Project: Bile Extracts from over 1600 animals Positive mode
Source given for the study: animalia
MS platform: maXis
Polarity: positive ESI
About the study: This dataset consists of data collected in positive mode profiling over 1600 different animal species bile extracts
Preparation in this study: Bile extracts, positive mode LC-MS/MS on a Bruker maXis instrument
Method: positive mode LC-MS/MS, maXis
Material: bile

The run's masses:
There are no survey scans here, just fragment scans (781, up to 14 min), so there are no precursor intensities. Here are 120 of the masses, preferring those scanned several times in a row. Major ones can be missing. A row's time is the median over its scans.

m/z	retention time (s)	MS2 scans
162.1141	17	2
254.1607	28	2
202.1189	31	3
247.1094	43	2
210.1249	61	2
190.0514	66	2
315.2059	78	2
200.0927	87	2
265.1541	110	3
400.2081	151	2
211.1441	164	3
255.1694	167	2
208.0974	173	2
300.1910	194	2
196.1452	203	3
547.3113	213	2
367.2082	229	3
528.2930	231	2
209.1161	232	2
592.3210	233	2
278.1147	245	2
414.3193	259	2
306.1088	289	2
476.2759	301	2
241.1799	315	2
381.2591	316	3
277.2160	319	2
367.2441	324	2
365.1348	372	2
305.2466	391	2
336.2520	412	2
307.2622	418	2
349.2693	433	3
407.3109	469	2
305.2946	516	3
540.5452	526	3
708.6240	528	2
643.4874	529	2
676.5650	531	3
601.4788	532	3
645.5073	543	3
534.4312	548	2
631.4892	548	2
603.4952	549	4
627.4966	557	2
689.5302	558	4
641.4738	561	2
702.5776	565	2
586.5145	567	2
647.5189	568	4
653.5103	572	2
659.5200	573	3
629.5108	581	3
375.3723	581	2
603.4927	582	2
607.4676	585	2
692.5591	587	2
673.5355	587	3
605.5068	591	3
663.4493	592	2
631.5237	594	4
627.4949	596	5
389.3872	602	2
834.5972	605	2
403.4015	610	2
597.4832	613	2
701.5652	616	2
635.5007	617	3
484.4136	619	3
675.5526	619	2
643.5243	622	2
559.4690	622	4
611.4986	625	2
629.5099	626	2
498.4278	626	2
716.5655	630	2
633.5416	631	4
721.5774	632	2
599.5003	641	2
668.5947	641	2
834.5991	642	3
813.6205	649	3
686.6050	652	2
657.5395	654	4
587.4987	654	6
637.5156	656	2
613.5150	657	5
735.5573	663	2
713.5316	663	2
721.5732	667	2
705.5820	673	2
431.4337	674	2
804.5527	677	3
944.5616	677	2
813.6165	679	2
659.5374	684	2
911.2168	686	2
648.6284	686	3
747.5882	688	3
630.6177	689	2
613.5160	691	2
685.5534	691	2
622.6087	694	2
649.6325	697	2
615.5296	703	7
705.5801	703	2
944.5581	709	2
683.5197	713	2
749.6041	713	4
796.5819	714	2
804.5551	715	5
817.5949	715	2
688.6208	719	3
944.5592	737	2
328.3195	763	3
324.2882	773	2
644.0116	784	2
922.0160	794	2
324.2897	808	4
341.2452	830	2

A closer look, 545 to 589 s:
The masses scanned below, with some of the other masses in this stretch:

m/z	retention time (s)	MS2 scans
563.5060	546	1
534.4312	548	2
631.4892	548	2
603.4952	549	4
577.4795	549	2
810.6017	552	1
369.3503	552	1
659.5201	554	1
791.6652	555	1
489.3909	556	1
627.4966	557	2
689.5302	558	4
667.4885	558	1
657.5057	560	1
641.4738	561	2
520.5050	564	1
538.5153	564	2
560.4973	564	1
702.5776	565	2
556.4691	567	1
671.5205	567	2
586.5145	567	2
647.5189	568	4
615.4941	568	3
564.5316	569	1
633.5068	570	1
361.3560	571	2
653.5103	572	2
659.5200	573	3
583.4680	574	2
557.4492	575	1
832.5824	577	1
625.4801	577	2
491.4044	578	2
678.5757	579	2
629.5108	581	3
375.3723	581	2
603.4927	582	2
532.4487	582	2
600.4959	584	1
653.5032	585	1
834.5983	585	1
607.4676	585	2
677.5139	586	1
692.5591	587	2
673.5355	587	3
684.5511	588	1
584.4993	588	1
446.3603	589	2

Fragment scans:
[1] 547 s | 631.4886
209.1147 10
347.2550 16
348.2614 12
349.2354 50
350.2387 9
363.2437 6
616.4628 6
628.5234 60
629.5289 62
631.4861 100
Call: Composition C37H68NaO6+; not identified further. This scan alone may not settle the call.

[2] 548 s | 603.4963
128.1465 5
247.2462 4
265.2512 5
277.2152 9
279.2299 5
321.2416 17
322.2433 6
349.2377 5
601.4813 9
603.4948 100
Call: Ion formula probably C38H67O5+.

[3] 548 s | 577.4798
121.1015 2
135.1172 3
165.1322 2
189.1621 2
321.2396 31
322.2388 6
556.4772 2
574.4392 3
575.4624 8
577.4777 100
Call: Ion formula probably C36H65O5+. Estimated probability 0.67.
Peaks: m/z 577.4777 precursor; m/z 321.2396 C20H33O3+; m/z 189.1621 C14H21+; m/z 135.1172 C10H15+; m/z 121.1015 C9H13+

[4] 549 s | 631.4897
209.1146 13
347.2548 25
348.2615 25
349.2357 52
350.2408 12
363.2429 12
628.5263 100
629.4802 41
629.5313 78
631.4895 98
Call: Composition C37H68NaO6+; not identified further. This scan alone may not settle the call.

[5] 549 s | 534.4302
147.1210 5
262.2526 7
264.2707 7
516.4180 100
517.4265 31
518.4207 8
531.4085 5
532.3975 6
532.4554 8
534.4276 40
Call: Precursor loses H2O to 516.4180. Candidate ion formulas, none certain: C33H60NO2S+, score 0.20. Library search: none.

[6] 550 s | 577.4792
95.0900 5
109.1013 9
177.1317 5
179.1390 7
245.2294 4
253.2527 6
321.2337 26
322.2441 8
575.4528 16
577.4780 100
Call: Small ions: 109.1013 C8H13+. Formula: undetermined. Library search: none.

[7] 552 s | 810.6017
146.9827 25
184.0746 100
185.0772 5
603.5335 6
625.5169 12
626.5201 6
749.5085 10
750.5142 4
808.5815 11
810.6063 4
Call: Likely formula C46H84NO8P ([M+H]+, ion C46H85NO8P+). Estimated probability 0.94. Class: Glycerophospholipids.
Peaks: m/z 810.6063 precursor; m/z 603.5335 C39H71O4+; m/z 146.9827 C4H4O4P+

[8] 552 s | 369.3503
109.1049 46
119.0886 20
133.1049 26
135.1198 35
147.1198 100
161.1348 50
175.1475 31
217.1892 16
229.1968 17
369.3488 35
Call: Composition C27H45+; not identified further. Much of the strong signal is not assigned to this ion.

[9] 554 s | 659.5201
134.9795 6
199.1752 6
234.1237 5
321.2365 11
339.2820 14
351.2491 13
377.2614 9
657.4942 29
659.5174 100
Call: Composition C39H72NaO6+; not identified further. This scan alone may not settle the call.

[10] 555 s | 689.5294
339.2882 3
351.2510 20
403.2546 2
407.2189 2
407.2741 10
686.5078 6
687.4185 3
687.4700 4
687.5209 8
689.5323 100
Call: Ion formula probably C40H74NaO7+.
Peaks: m/z 689.5323 precursor; m/z 407.2741 C22H40NaO5+

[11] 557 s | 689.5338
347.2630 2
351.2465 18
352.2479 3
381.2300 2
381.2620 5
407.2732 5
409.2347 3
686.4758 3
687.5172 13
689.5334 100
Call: Composition C40H74NaO7+; not identified further. This scan alone may not settle the call.

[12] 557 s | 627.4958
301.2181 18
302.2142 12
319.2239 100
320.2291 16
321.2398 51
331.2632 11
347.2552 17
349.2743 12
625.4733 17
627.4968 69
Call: Ion formula probably C40H67O5+. Estimated probability 0.56.
Peaks: m/z 627.4968 precursor; m/z 349.2743 C22H37O3+; m/z 347.2552 C22H35O3+; m/z 331.2632 C22H35O2+; m/z 321.2398 C20H33O3+; m/z 319.2239 C20H31O3+; m/z 301.2181 C20H29O2+

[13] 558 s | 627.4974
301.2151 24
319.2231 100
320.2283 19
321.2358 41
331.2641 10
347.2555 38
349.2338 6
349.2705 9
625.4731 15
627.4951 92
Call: Ion formula probably C40H67O5+. This ion alone may not settle the call. Estimated probability 0.72.
Peaks: m/z 627.4951 precursor; m/z 349.2705 C22H37O3+; m/z 349.2338 C21H33O4+; m/z 347.2555 C22H35O3+; m/z 331.2641 C22H35O2+; m/z 319.2231 C20H31O3+; m/z 301.2151 C20H29O2+

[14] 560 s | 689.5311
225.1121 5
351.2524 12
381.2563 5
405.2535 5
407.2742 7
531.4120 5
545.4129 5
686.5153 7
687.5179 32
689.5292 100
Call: Composition C40H74NaO7+; not identified further. This scan alone may not settle the call.

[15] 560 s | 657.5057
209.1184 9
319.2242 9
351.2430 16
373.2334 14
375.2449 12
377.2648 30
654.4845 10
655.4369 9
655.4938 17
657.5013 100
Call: Ion formula probably C39H70NaO6+. This scan alone may not settle the call.

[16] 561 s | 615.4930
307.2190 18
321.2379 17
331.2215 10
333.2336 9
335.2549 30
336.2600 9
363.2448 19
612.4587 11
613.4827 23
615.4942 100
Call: Composition C37H68NaO5+; not identified further. This scan alone may not settle the call.

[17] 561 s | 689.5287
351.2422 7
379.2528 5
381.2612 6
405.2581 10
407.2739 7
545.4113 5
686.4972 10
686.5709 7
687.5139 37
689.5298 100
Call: Composition C40H74NaO7+; not identified further. This scan alone may not settle the call.

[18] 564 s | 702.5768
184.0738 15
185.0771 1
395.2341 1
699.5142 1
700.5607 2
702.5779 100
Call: Ion formula probably C40H81NO6P+. Estimated probability 0.81.

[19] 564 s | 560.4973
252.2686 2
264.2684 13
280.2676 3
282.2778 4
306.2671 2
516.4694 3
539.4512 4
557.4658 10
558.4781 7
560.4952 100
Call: Composition C34H67NNaO3+; not identified further. This ion alone may not settle the call.

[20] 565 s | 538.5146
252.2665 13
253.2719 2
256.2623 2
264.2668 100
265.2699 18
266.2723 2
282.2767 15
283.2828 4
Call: C34H67NO3, seen as [M+H]+: Cer 18:1;O2/16:0.
Peaks: m/z 282.2767 C18H36NO+; m/z 264.2668 C18H34N+; m/z 256.2623 C16H34NO+; m/z 252.2665 C17H34N+

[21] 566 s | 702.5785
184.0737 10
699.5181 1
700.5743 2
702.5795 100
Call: Ion formula probably C40H81NO6P+. Estimated probability 0.71.

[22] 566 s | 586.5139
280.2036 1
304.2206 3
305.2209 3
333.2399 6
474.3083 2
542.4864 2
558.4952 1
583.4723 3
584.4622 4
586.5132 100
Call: Composition C36H69NNaO3+; not identified further. This ion alone may not settle the call.

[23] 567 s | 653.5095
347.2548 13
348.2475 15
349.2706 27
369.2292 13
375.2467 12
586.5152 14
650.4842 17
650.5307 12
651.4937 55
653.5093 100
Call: Candidate ion formulas, none certain: C37H69N2O7+, score 0.09. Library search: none.

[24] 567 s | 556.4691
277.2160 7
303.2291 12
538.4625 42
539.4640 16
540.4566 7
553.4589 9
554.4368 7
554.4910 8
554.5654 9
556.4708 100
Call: Ion formula probably C36H62NO3+. Estimated probability 0.53.
Peaks: m/z 556.4708 precursor; m/z 538.4625 C36H60NO2+ (H2O lost); m/z 303.2291 C20H31O2+; m/z 277.2160 C18H29O2+

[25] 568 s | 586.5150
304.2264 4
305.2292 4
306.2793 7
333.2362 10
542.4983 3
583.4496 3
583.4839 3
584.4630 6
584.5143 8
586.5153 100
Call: Composition C36H69NNaO3+; not identified further. This ion alone may not settle the call.

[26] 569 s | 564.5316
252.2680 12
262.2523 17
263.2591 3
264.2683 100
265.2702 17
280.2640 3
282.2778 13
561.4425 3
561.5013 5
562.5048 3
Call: Lipid: Cer 18:1;O2/18:1 (C36H69NO3, [M+H]+).
Peaks: m/z 282.2778 C18H36NO+; m/z 264.2683 C18H34N+; m/z 262.2523 C18H32N+; m/z 252.2680 C17H34N+

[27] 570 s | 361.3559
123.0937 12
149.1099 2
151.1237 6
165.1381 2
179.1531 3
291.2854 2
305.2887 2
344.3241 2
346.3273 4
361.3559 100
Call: Ion formula probably C24H45N2+. This scan alone may not settle the call.

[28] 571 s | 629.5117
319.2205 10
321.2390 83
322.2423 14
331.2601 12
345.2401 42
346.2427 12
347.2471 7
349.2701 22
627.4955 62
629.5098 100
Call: Ion formula probably C38H70NaO5+. This scan alone may not settle the call. Estimated probability 0.69.

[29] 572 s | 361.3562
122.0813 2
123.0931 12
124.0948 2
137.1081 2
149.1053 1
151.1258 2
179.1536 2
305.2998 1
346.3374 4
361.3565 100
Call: Ion formula probably C24H45N2+. This scan alone may not settle the call.

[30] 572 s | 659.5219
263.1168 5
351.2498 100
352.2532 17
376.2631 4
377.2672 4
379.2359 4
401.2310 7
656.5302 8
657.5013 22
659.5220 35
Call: Likely formula C39H72O6 ([M+Na]+, ion C39H72NaO6+). This scan alone may not settle the call. Estimated probability 0.84.

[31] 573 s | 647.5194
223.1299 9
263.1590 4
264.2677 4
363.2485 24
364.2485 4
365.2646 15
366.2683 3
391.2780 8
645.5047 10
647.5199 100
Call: Candidate ion formulas, none certain: C35H71N2O8+, score 0.17. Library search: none.

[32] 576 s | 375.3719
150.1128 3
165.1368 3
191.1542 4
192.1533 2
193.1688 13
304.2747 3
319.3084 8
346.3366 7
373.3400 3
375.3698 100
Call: Precursor loses C4H8 to 319.3084. Candidate ion formulas, none certain: C25H47N2+, score 0.37. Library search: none.

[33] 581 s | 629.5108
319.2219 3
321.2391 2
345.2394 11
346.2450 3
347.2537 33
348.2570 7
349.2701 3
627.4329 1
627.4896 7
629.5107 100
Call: Ion formula probably C38H70NaO5+. Estimated probability 0.70.
Peaks: m/z 629.5107 precursor; m/z 347.2537 C20H36NaO3+; m/z 319.2219 C18H32NaO3+

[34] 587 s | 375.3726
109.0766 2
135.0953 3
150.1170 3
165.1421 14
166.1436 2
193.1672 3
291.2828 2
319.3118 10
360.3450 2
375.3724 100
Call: Precursor loses C4H8 to 319.3118. Small ions: 109.0766 C6H9N2+. Formula: undetermined. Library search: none.

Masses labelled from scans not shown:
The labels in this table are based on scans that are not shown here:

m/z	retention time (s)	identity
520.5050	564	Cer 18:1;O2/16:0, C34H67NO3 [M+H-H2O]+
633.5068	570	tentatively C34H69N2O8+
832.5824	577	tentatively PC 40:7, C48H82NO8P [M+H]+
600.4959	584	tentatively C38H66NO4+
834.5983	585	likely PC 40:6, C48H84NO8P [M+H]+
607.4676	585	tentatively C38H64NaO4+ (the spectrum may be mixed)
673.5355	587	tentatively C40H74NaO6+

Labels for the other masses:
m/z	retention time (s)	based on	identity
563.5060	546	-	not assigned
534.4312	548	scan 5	not assigned
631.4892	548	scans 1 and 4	probably C37H68NaO6+
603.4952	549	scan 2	tentatively C38H67O5+
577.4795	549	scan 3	tentatively C36H65O5+
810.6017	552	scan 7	probably C46H84NO8P [M+H]+
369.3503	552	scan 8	probably C27H45+ (the spectrum may be mixed)
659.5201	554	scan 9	probably C39H72NaO6+
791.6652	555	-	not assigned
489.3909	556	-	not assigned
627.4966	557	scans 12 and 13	tentatively C40H67O5+
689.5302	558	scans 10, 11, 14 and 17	tentatively C40H74NaO7+
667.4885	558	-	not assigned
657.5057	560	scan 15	tentatively C39H70NaO6+
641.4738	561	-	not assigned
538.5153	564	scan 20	putatively Cer 18:1;O2/16:0, C34H67NO3 [M+H]+
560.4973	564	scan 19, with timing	probably [M+Na]+ of the molecule that gives 538.5153 (putatively Cer 18:1;O2/16:0)
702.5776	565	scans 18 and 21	tentatively C40H81NO6P+
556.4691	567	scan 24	tentatively C36H62NO3+
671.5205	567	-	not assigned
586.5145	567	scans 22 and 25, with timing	probably [M+Na]+ of the molecule that gives 564.5316 (Cer 18:1;O2/18:1)
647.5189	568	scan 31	not assigned
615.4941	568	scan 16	probably C37H68NaO5+
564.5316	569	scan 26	Cer 18:1;O2/18:1, C36H69NO3 [M+H]+
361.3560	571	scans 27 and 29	tentatively C24H45N2+
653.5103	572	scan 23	not assigned
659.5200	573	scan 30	probably C39H72O6 [M+Na]+
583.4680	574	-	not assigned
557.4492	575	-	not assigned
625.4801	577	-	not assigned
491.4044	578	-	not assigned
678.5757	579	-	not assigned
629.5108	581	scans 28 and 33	tentatively C38H70NaO5+
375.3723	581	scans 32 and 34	not assigned
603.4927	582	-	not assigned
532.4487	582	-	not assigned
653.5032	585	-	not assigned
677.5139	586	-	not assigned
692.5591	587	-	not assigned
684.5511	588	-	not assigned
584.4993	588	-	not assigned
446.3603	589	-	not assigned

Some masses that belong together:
- At 564 s, 2 masses probably come from one molecule, putatively Cer 18:1;O2/16:0 (C34H67NO3): 538.5153 [M+H]+ and 560.4973 [M+Na]+.
- At 569 s, 2 masses probably come from one molecule, Cer 18:1;O2/18:1 (C36H69NO3): 564.5316 [M+H]+ and 586.5145 [M+Na]+.